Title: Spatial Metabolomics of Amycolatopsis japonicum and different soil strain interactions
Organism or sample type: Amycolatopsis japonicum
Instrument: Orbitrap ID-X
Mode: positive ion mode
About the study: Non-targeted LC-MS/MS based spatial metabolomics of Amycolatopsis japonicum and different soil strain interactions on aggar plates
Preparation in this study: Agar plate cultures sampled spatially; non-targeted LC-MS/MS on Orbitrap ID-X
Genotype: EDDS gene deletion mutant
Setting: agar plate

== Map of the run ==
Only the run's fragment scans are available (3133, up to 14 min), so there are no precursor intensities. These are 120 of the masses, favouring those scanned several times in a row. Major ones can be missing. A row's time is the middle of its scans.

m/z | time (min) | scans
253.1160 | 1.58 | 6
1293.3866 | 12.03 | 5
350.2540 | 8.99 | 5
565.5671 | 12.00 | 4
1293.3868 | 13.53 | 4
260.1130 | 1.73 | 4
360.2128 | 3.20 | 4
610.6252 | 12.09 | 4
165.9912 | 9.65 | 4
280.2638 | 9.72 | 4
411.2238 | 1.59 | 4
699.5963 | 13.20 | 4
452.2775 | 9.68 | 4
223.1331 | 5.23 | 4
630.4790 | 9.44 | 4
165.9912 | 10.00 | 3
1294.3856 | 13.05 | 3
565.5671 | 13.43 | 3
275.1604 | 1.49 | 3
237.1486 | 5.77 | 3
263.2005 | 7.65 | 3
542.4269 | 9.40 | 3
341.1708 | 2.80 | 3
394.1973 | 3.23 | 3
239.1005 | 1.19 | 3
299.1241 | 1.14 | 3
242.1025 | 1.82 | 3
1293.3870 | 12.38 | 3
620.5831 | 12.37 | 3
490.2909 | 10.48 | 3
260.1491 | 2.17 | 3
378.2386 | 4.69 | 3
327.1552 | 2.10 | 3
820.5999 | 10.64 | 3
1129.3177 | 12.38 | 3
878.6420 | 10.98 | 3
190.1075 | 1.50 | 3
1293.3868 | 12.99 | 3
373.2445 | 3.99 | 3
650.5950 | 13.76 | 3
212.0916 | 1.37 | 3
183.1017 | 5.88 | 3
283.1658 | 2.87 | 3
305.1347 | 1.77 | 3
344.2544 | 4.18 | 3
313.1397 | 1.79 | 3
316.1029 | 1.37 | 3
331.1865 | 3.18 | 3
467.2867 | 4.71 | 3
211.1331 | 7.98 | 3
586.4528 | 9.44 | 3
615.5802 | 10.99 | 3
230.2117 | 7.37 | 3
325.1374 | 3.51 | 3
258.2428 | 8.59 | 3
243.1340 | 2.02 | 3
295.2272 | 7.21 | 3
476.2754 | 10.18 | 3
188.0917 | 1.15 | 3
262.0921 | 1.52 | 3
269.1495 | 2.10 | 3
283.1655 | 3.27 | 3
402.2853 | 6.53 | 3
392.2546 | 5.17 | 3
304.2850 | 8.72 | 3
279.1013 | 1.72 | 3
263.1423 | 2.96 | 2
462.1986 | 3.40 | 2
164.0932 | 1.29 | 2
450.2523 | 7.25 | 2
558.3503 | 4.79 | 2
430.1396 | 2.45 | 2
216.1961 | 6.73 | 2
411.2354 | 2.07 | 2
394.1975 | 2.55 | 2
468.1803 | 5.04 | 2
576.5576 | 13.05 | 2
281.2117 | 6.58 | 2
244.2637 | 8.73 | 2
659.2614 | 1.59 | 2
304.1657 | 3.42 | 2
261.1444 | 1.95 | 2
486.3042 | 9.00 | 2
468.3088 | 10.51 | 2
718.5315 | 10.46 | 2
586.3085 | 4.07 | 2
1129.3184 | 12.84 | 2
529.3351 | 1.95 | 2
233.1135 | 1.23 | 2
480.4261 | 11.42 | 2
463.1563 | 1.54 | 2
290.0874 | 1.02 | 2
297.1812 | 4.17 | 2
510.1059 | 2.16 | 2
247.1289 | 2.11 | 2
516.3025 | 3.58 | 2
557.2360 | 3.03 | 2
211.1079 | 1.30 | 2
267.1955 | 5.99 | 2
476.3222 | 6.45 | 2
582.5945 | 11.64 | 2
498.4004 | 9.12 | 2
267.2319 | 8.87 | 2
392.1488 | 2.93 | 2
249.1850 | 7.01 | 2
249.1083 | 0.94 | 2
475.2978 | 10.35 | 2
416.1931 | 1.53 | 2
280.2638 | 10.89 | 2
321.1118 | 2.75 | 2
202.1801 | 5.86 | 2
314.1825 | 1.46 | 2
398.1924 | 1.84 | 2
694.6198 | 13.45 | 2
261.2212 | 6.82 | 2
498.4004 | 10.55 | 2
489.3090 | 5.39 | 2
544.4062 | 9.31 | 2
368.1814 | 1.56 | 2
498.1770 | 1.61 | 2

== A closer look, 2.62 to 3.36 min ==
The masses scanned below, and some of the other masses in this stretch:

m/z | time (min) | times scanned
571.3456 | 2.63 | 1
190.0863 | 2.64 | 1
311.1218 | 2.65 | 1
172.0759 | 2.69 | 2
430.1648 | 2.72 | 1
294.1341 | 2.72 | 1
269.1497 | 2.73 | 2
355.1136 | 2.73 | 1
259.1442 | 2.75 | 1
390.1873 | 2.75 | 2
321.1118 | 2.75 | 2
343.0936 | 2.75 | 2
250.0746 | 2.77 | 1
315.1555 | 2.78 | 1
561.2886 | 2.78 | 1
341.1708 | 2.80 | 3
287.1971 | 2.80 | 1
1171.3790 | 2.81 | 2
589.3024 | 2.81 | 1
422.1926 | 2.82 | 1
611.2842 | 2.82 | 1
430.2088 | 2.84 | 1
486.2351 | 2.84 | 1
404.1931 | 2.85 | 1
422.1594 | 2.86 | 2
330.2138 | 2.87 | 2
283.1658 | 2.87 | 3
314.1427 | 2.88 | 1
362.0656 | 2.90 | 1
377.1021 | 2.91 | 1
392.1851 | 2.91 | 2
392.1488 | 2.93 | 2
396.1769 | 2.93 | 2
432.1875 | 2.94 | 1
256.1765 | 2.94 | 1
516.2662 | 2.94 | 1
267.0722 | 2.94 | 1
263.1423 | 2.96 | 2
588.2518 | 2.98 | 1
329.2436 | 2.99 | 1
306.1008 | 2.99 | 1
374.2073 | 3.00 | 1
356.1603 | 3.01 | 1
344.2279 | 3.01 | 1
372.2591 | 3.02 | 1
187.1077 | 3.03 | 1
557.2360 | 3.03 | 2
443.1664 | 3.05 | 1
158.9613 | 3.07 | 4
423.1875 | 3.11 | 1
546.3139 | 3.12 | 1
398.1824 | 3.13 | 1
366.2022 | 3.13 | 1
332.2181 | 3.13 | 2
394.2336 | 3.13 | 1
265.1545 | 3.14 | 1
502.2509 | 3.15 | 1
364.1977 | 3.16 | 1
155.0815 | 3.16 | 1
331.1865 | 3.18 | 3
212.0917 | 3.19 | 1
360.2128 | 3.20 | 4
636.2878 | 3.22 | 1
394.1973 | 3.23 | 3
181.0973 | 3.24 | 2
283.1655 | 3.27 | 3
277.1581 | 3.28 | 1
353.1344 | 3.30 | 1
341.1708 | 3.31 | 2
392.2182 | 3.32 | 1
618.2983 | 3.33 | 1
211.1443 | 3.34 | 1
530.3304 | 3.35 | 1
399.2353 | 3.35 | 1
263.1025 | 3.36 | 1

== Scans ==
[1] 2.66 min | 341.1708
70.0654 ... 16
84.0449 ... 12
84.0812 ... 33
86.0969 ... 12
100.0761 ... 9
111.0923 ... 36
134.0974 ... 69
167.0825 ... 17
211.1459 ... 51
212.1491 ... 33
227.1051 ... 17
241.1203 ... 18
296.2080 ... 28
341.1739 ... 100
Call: Fragments with one fitting formula: 100.0761 C5H10NO+, 86.0969 C5H12N+, 84.0812 C5H10N+, 84.0449 C4H6NO+, 70.0654 C4H8N+. Often a marker: 86.0969 (leucine or isoleucine immonium), 84.0812 (lysine or pipecolate immonium), 84.0449 (glutamate or glutamine fragment); isomers are possible. No formula scored well. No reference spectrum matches.

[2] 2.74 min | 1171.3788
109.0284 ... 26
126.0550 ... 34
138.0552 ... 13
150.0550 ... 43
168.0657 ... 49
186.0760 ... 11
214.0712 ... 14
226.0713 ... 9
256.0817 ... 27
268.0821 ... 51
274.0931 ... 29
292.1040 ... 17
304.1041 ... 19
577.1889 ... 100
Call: Fragments with one fitting formula: 168.0657 C8H10NO3+, 138.0552 C7H8NO2+, 126.0550 C6H8NO2+, 109.0284 C6H5O2+. No formula scored well. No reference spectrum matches.

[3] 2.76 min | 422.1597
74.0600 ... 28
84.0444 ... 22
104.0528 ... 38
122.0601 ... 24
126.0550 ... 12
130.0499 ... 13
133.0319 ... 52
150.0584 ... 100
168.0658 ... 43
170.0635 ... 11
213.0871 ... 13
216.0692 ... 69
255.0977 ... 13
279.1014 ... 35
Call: Ion C16H28N3O8S+, likely [M+H]+ of C16H27N3O8S; structure open. Estimated probability 0.86. Class: Carboxylic acids and derivatives.
Peak formulas, by exact mass: 74.0600 C3H8NO+ | 84.0444 C4H6NO+ | 104.0528 C4H10NS+ | 122.0601 C7H8NO+ | 126.0550 C6H8NO2+ | 130.0499 C5H8NO3+ | 133.0319 C5H9O2S+ | 150.0584 C5H12NO2S+ | 168.0658 C8H10NO3+ | 170.0635 C8H12NOS+ | 213.0871 C9H13N2O4+ | 216.0692 C9H14NO3S+ | 255.0977 C11H15N2O5+ (C5H13NO3S lost) | 279.1014 C10H19N2O5S+ (C6H9NO3 lost)

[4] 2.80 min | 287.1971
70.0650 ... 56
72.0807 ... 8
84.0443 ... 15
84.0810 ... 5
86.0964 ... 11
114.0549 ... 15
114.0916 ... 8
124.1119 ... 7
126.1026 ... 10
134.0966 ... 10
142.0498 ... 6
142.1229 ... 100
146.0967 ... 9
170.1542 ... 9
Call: Best ion formula, uncertain: C14H27N2O4+. Estimated probability 0.57.
Peak formulas, by exact mass: 70.0650 C4H8N+ | 72.0807 C4H10N+ | 84.0443 C4H6NO+ | 84.0810 C5H10N+ | 86.0964 C5H12N+ | 114.0549 C5H8NO2+ (C9H19NO2 lost) | 114.0916 C6H12NO+ (C8H15NO3 lost) | 124.1119 C8H14N+ (C6H13NO4 lost) | 134.0966 C9H12N+ | 142.0498 C6H8NO3+ (C8H19NO lost) | 142.1229 C8H16NO+ (C6H11NO3 lost) | 146.0967 C10H12N+ | 170.1542 C10H20NO+ (C4H7NO3 lost)

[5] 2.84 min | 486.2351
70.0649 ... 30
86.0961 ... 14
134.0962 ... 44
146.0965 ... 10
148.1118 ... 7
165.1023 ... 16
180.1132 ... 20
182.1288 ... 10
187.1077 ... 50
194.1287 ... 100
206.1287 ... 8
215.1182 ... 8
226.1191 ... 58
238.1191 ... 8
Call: Best ion formula, uncertain: C24H32N5O6+. Estimated probability 0.57.
Peak formulas, by exact mass: 70.0649 C4H8N+ | 86.0961 C5H12N+ | 134.0962 C9H12N+ | 146.0965 C10H12N+ | 148.1118 C10H14N+ | 165.1023 C9H13N2O+ | 180.1132 C9H14N3O+ | 182.1288 C9H16N3O+ | 187.1077 C8H15N2O3+ | 194.1287 C10H16N3O+ | 206.1287 C11H16N3O+ | 215.1182 C13H15N2O+ | 226.1191 C10H16N3O3+ | 238.1191 C11H16N3O3+

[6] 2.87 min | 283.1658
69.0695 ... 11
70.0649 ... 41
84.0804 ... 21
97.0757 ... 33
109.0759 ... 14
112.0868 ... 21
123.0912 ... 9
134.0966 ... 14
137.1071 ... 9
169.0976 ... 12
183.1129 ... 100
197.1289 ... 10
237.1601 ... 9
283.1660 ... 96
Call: Ion formula C14H23N2O4+; adduct and structure open. This scan alone may not settle the call. Estimated probability 0.94.
Peak formulas, by exact mass: 69.0695 C5H9+ | 70.0649 C4H8N+ | 84.0804 C5H10N+ (C9H13NO4 lost) | 97.0757 C5H9N2+ (C9H14O4 lost) | 109.0759 C6H9N2+ (C8H14O4 lost) | 123.0912 C7H11N2+ (C7H12O4 lost) | 134.0966 C9H12N+ (C5H11NO4 lost) | 137.1071 C8H13N2+ (C6H10O4 lost) | 169.0976 C8H13N2O2+ (C6H10O2 lost) | 183.1129 C9H15N2O2+ (C5H8O2 lost) | 197.1289 C10H17N2O2+ (C4H6O2 lost) | 237.1601 C13H21N2O2+ (CH2O2 lost) | 283.1660 C14H23N2O4+ precursor

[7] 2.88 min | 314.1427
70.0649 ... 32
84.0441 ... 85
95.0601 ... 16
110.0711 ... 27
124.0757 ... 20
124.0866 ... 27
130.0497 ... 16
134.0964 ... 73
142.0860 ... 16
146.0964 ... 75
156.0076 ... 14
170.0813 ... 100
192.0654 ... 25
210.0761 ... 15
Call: Fragments with one fitting formula: 170.0813 C8H12NO3+, 146.0964 C10H12N+, 142.0860 C7H12NO2+, 134.0964 C9H12N+, 130.0497 C5H8NO3+, 124.0866 C6H10N3+, 124.0757 C7H10NO+, 110.0711 C5H8N3+, 95.0601 C5H7N2+, 84.0441 C4H6NO+, 70.0649 C4H8N+. Often a marker: 110.0711 (histidine immonium), 84.0441 (glutamate or glutamine fragment), 70.0649 (proline immonium); isomers are possible. Formula candidates: C15H24NO4S+, score 0.43. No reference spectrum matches.

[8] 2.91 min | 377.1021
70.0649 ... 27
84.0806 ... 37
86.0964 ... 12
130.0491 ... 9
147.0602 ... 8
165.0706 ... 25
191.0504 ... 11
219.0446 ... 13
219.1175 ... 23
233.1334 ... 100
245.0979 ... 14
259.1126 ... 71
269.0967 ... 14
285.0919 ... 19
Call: Fragments with one fitting formula: 130.0491 C5H8NO3+, 86.0964 C5H12N+, 84.0806 C5H10N+, 70.0649 C4H8N+. Often a marker: 84.0806 (lysine or pipecolate immonium), 70.0649 (proline immonium); isomers are possible. No formula scored well. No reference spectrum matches.

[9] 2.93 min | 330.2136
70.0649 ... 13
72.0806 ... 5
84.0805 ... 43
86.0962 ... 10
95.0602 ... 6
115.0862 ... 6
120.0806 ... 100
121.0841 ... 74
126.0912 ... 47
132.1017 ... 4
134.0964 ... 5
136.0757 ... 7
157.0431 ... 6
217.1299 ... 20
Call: Ion C14H28N5O4+, likely [M+H]+ of C14H27N5O4; structure open. This scan alone may not settle the call. Estimated probability 0.79.
Peak formulas, by exact mass: 70.0649 C4H8N+ | 72.0806 C4H10N+ | 84.0805 C5H10N+ | 86.0962 C5H12N+ | 95.0602 C5H7N2+ | 115.0862 C5H11N2O+ | 120.0806 C8H10N+ | 126.0912 C7H12NO+ | 132.1017 C6H14NO2+ (C8H14N4O2 lost) | 134.0964 C9H12N+ (C5H16N4O4 lost) | 136.0757 C8H10NO+ (C6H18N4O3 lost) | 217.1299 C8H17N4O3+ (C6H11NO lost)

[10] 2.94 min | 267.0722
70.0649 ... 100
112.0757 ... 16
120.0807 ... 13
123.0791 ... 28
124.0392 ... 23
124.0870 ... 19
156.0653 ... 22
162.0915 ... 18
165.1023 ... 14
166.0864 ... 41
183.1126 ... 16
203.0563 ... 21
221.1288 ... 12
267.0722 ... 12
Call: Mass differences fit CH2O2 + H2O to 203.0563. Fragments with one fitting formula: 156.0653 C7H10NO3+, 124.0870 C6H10N3+, 124.0392 C6H6NO2+, 120.0807 C8H10N+, 112.0757 C6H10NO+, 70.0649 C4H8N+. Often a marker: 70.0649 (proline immonium); isomers are possible. No formula scored well. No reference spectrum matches.

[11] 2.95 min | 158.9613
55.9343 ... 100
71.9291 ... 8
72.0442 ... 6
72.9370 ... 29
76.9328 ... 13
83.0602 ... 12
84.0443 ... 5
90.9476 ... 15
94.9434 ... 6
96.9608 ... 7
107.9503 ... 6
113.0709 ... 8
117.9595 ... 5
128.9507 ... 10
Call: Likely salt cluster ion. Estimated probability 0.80.

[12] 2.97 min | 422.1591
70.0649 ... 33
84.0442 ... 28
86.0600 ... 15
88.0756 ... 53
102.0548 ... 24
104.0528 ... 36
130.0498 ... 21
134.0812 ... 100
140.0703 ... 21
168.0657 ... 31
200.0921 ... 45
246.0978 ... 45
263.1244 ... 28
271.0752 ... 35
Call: Ion C16H28N3O8S+, likely [M+H]+ of C16H27N3O8S; structure open. This scan alone may not settle the call. Estimated probability 0.71.
Peak formulas, by exact mass: 70.0649 C4H8N+ | 84.0442 C4H6NO+ | 86.0600 C4H8NO+ | 88.0756 C4H10NO+ | 102.0548 C4H8NO2+ | 104.0528 C4H10NS+ | 130.0498 C5H8NO3+ | 134.0812 C5H12NO3+ | 140.0703 C7H10NO2+ | 168.0657 C8H10NO3+ | 200.0921 C9H14NO4+ | 246.0978 C10H16NO6+ (C6H12N2O2S lost) | 263.1244 C10H19N2O6+ (C6H9NO2S lost) | 271.0752 C11H15N2O4S+ (C5H13NO4 lost)

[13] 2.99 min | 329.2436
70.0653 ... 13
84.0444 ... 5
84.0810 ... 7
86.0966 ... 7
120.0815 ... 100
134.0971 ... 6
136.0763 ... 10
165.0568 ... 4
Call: Fragments with one fitting formula: 86.0966 C5H12N+, 84.0810 C5H10N+, 70.0653 C4H8N+. No formula scored well. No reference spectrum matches.

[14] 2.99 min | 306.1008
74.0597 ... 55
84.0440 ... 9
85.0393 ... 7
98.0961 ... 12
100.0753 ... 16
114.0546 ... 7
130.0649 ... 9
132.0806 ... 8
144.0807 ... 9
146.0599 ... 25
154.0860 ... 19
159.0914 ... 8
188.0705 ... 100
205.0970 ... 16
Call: Fragments with one fitting formula: 159.0914 C10H11N2+, 154.0860 C8H12NO2+, 144.0807 C10H10N+, 132.0806 C9H10N+, 130.0649 C9H8N+, 114.0546 C5H8NO2+, 98.0961 C6H12N+, 85.0393 C3H5N2O+, 84.0440 C4H6NO+, 74.0597 C3H8NO+. Formula candidates: C15H17ClN3O2+, score 0.45. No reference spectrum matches.

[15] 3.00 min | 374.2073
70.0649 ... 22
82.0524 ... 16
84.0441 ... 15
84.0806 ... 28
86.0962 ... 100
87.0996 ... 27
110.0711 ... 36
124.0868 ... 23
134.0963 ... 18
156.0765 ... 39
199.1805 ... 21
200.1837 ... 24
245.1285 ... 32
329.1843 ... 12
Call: Best ion formula, uncertain: C20H28N3O4+. Estimated probability 0.51.
Peak formulas, by exact mass: 70.0649 C4H8N+ | 84.0441 C4H6NO+ | 84.0806 C5H10N+ | 86.0962 C5H12N+ | 110.0711 C5H8N3+ | 124.0868 C6H10N3+ | 134.0963 C9H12N+ | 156.0765 C6H10N3O2+ | 199.1805 C11H23N2O+ (C9H5NO3 lost) | 245.1285 C14H17N2O2+ (C6H11NO2 lost) | 329.1843 C19H25N2O3+ (CH3NO lost)

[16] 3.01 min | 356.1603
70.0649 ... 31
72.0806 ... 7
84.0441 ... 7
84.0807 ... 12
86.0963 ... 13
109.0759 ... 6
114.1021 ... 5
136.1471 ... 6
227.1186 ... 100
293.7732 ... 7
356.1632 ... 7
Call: Best ion formula, uncertain: C19H22N3O4+. Estimated probability 0.51.
Peak formulas, by exact mass: 70.0649 C4H8N+ | 72.0806 C4H10N+ | 84.0441 C4H6NO+ | 84.0807 C5H10N+ | 86.0963 C5H12N+ | 109.0759 C6H9N2+ | 114.1021 C5H12N3+ | 227.1186 C14H15N2O+ (C5H7NO3 lost) | 356.1632 C19H22N3O4+ precursor

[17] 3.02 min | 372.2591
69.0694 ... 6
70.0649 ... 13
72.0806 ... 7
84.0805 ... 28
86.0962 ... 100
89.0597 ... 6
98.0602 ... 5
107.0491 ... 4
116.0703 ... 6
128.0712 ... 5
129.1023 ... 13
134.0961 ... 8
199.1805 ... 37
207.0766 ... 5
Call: Best ion formula, uncertain: C16H38NO8+. Estimated probability 0.86. Class: Organooxygen compounds. This scan alone may not settle the call.
Peak formulas, by exact mass: 69.0694 C5H9+ | 89.0597 C4H9O2+ | 107.0491 C7H7O+

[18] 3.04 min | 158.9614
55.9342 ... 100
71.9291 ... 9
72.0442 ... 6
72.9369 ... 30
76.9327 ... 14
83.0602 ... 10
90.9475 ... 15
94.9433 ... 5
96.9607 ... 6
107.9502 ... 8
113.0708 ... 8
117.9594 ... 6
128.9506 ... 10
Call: Likely salt cluster ion. Estimated probability 0.80.

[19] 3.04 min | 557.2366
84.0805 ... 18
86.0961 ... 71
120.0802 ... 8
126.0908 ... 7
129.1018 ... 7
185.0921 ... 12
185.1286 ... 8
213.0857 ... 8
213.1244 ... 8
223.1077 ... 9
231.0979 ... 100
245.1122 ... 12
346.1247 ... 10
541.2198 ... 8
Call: Fragments with one fitting formula: 120.0802 C8H10N+, 86.0961 C5H12N+, 84.0805 C5H10N+. Often a marker: 86.0961 (leucine or isoleucine immonium), 84.0805 (lysine or pipecolate immonium); isomers are possible. No formula scored well. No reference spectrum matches.

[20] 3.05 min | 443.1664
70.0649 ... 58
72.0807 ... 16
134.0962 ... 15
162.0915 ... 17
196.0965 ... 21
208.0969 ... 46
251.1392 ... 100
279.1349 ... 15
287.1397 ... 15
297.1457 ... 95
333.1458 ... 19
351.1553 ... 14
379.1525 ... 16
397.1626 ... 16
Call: Best ion formula, uncertain: C19H27N2O10+. Estimated probability 0.51.
Peak formulas, by exact mass: 70.0649 C4H8N+ | 72.0807 C4H10N+ | 134.0962 C9H12N+ | 162.0915 C10H12NO+ | 196.0965 C10H14NO3+ | 208.0969 C11H14NO3+ | 251.1392 C13H19N2O3+ (C6H8O7 lost) | 287.1397 C16H19N2O3+ (C3H8O7 lost) | 351.1553 C17H23N2O6+ (C2H4O4 lost)

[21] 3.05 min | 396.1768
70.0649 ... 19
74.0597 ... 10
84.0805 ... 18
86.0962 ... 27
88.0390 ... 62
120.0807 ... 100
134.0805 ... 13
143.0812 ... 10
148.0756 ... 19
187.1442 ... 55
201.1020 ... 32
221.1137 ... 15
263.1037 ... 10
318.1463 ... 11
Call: Ion C18H26N3O7+, likely [M+H]+ of C18H25N3O7; structure open. Estimated probability 0.75.
Peak formulas, by exact mass: 70.0649 C4H8N+ | 74.0597 C3H8NO+ | 84.0805 C5H10N+ | 86.0962 C5H12N+ | 88.0390 C3H6NO2+ | 120.0807 C8H10N+ | 134.0805 C5H12NO3+ | 143.0812 C6H11N2O2+ | 148.0756 C9H10NO+ | 187.1442 C9H19N2O2+ | 201.1020 C12H13N2O+ (C6H13NO6 lost) | 221.1137 C8H17N2O5+ (C10H9NO2 lost)

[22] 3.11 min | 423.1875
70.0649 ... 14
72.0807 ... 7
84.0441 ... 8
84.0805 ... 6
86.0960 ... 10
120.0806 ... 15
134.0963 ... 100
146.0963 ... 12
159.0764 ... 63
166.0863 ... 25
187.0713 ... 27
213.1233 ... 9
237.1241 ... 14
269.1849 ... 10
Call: Best ion formula, uncertain: C19H27N4O7+. Estimated probability 0.53.
Peak formulas, by exact mass: 70.0649 C4H8N+ | 72.0807 C4H10N+ | 84.0441 C4H6NO+ | 84.0805 C5H10N+ | 86.0960 C5H12N+ | 120.0806 C8H10N+ | 134.0963 C9H12N+ | 146.0963 C10H12N+ | 159.0764 C6H11N2O3+ | 166.0863 C9H12NO2+ | 187.0713 C7H11N2O4+ | 213.1233 C10H17N2O3+ | 237.1241 C12H17N2O3+ (C7H10N2O4 lost)

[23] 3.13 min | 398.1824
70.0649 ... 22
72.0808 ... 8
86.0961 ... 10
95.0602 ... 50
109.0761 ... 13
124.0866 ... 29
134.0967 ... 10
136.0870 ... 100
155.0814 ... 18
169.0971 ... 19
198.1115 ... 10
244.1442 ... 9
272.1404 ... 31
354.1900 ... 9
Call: Ion formula C20H24N5O4+; adduct and structure open. Estimated probability 0.93.
Peak formulas, by exact mass: 70.0649 C4H8N+ | 72.0808 C4H10N+ | 86.0961 C5H12N+ | 95.0602 C5H7N2+ | 109.0761 C6H9N2+ | 124.0866 C6H10N3+ | 134.0967 C9H12N+ | 136.0870 C7H10N3+ | 155.0814 C7H11N2O2+ | 169.0971 C8H13N2O2+ | 198.1115 C10H16NO3+ | 244.1442 C14H18N3O+ (C6H6N2O3 lost) | 272.1404 C17H20O3+•

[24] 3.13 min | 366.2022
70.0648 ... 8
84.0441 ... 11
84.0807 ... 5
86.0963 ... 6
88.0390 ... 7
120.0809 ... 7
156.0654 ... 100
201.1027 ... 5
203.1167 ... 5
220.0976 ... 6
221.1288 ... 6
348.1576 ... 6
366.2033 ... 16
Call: Best ion formula, uncertain: C18H28N3O5+. Estimated probability 0.84.
Ranked candidates for C18H24N2O5 [M+NH4]+: Enalaprilat, CC(NC(CCc1ccccc1)C(=O)O)C(=O)N1CCCC1C(=O)O: 0.47 | other: 0.53
Peak formulas, by exact mass: 70.0648 C4H8N+ | 84.0441 C4H6NO+ | 84.0807 C5H10N+ | 86.0963 C5H12N+ | 88.0390 C3H6NO2+ | 120.0809 C8H10N+ | 156.0654 C7H10NO3+ | 201.1027 C12H13N2O+ (C6H15NO4 lost) | 203.1167 C12H15N2O+ (C6H13NO4 lost) | 220.0976 C12H14NO3+ (C6H14N2O2 lost) | 221.1288 C12H17N2O2+ (C6H11NO3 lost) | 366.2033 C18H28N3O5+ precursor

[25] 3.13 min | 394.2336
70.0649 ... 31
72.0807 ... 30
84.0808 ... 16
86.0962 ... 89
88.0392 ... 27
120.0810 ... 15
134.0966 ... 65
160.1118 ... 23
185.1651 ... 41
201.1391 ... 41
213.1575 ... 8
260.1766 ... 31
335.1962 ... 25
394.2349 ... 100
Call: Best ion formula, uncertain: C20H32N3O5+. Estimated probability 0.58.
Peak formulas, by exact mass: 70.0649 C4H8N+ | 72.0807 C4H10N+ | 84.0808 C5H10N+ | 86.0962 C5H12N+ | 88.0392 C3H6NO2+ | 120.0810 C8H10N+ | 134.0966 C9H12N+ | 160.1118 C11H14N+ | 185.1651 C10H21N2O+ | 201.1391 C13H17N2+ (C7H15NO5 lost) | 335.1962 C18H27N2O4+ (C2H5NO lost) | 394.2349 C20H32N3O5+ precursor

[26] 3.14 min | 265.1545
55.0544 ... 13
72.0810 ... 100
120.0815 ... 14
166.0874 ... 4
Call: Likely Valylphenylalanine, CC(C)C(N)C(=O)NC(Cc1ccccc1)C(=O)O or a close isomer (C14H20N2O3, [M+H]+). Estimated probability 0.77. Class: Carboxylic acids and derivatives.
Peak formulas, by exact mass: 55.0544 C4H7+ | 72.0810 C4H10N+ (C10H11NO3 lost) | 120.0815 C8H10N+ (C6H11NO3 lost)

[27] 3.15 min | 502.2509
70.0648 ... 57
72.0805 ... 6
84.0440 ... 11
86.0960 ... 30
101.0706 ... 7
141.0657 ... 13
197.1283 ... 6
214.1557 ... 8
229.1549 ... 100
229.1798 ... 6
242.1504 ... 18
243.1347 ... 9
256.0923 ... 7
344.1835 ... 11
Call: Ion C21H36N5O9+, likely [M+H]+ of C21H35N5O9; structure open. Estimated probability 0.94.
Peak formulas, by exact mass: 70.0648 C4H8N+ | 72.0805 C4H10N+ | 84.0440 C4H6NO+ | 86.0960 C5H12N+ | 101.0706 C4H9N2O+ | 141.0657 C6H9N2O2+ | 197.1283 C10H17N2O2+ | 214.1557 C10H20N3O2+ | 229.1549 C11H21N2O3+ | 229.1798 C13H25O3+ | 242.1504 C11H20N3O3+ | 243.1347 C11H19N2O4+ | 256.0923 C10H14N3O5+

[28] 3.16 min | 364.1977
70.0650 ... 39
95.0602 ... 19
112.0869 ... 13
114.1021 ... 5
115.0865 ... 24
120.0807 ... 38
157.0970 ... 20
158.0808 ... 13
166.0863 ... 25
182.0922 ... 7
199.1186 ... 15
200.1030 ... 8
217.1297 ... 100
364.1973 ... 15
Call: Tentatively CC(=O)NC(CCCN=C(N)N)C(=O)NC(Cc1ccccc1)C(=O)O or a related isomer (C17H25N5O4, [M+H]+). Estimated probability 0.52. Class: Polypeptides.
Ranked candidates for C17H25N5O4 [M+H]+: CC(=O)NC(CCCN=C(N)N)C(=O)NC(Cc1ccccc1)C(=O)O: 0.41 | other: 0.59
Peak formulas, by exact mass: 70.0650 C4H8N+ | 95.0602 C5H7N2+ | 112.0869 C5H10N3+ | 114.1021 C5H12N3+ | 115.0865 C5H11N2O+ | 120.0807 C8H10N+ | 157.0970 C7H13N2O2+ | 158.0808 C7H12NO3+ | 166.0863 C9H12NO2+ (C8H14N4O2 lost) | 182.0922 C8H12N3O2+ (C9H14N2O2 lost) | 199.1186 C8H15N4O2+ (C9H11NO2 lost) | 200.1030 C8H14N3O3+ (C9H12N2O lost) | 217.1297 C8H17N4O3+ (C9H9NO lost) | 364.1973 C17H26N5O4+ precursor

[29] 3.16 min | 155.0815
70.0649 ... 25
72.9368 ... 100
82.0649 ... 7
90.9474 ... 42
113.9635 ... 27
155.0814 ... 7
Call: Best ion formula, uncertain: C7H11N2O2+. Much of the strong signal is not assigned to this ion.

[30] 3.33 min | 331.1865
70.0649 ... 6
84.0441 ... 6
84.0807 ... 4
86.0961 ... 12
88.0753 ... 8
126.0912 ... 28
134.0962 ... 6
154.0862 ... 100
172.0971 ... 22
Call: Ion C15H27N2O6+, likely [M+H]+ of C15H26N2O6; structure open. Estimated probability 0.96. Class: Carboxylic acids and derivatives.
Peak formulas, by exact mass: 70.0649 C4H8N+ | 84.0441 C4H6NO+ | 84.0807 C5H10N+ | 86.0961 C5H12N+ | 88.0753 C4H10NO+ | 126.0912 C7H12NO+ | 134.0962 C9H12N+ (C6H15NO6 lost) | 154.0862 C8H12NO2+ (C7H15NO4 lost) | 172.0971 C8H14NO3+ (C7H13NO3 lost)

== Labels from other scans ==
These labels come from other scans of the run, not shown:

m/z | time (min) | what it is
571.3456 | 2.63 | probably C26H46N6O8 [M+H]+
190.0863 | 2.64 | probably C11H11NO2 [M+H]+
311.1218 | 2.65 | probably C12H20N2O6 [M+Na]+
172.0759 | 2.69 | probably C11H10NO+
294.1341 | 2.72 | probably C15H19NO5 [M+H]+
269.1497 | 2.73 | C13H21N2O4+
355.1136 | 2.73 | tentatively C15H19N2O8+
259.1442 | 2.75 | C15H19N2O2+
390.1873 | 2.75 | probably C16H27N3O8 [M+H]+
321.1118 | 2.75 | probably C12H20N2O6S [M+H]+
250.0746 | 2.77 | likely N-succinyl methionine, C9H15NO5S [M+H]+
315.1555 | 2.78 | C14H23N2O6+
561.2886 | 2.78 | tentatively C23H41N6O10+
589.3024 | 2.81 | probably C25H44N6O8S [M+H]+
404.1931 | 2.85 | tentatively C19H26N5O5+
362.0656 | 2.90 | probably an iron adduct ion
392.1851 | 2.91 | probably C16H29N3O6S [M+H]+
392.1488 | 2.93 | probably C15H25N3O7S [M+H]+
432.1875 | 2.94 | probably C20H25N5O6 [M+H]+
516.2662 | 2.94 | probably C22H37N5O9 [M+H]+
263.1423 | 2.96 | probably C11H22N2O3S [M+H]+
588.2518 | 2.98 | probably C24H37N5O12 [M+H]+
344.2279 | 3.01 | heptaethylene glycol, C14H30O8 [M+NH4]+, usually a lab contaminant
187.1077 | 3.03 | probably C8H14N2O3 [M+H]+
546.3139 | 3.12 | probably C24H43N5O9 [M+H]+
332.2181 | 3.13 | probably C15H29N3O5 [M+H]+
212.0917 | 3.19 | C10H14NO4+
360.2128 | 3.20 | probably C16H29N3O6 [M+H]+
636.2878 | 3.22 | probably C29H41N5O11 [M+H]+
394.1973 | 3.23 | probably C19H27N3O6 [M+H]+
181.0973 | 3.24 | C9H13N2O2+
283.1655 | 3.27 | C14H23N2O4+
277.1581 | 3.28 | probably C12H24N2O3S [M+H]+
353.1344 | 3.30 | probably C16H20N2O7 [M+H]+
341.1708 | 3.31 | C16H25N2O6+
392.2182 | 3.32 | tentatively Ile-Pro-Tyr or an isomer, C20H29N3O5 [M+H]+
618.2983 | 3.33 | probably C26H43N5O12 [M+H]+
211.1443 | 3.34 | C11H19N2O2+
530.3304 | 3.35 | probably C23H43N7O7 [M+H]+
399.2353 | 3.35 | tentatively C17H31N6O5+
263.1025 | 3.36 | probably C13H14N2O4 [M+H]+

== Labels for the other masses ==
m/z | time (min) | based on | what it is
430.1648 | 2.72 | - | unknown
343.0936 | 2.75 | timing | probably [M+Na]+ of the molecule that gives 321.1118 (C12H20N2O6S)
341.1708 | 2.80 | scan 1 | unknown
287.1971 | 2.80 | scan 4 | tentatively C14H27N2O4+
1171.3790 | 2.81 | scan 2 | unknown
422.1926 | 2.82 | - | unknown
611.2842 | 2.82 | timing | probably [M+Na]+ of the molecule that gives 589.3024 (C25H44N6O8S)
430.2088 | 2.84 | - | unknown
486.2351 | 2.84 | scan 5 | tentatively C24H32N5O6+
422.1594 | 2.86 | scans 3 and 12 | probably C16H27N3O8S [M+H]+
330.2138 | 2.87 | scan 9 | probably C14H27N5O4 [M+H]+
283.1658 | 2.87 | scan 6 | probably C14H23N2O4+
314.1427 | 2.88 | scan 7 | unknown
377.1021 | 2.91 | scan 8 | unknown
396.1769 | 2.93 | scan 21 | probably C18H25N3O7 [M+H]+
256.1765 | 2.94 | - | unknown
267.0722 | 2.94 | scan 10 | unknown
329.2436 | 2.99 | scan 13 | unknown
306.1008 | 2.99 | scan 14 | unknown
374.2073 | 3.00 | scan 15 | tentatively C20H28N3O4+
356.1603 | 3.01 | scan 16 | tentatively C19H22N3O4+
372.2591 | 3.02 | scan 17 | tentatively C16H38NO8+
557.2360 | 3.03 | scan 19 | unknown
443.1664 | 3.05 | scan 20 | tentatively C19H27N2O10+
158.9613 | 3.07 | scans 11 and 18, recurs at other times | probably a salt cluster ion (perhaps background, or a peak's tail)
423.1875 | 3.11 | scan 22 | tentatively C19H27N4O7+
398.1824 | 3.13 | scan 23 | C20H24N5O4+
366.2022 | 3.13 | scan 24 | tentatively C18H28N3O5+
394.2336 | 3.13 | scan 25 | tentatively C20H32N3O5+
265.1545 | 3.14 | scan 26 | likely Valylphenylalanine or an isomer, C14H20N2O3 [M+H]+
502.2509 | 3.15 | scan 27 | probably C21H35N5O9 [M+H]+
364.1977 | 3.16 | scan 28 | tentatively CC(=O)NC(CCCN=C(N)N)C(=O)NC(Cc1ccccc1)C(=O)O or an isomer, C17H25N5O4 [M+H]+
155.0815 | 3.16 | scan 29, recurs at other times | tentatively C7H11N2O2+ (the spectrum may be mixed) (perhaps background, or a peak's tail)
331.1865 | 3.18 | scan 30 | probably C15H26N2O6 [M+H]+

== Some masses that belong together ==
- At 2.75 min, 2 masses probably come from one molecule, C12H20N2O6S: 321.1118 [M+H]+ and 343.0936 [M+Na]+.
- At 2.81 min, 2 masses probably come from one molecule, C25H44N6O8S: 589.3024 [M+H]+ and 611.2842 [M+Na]+.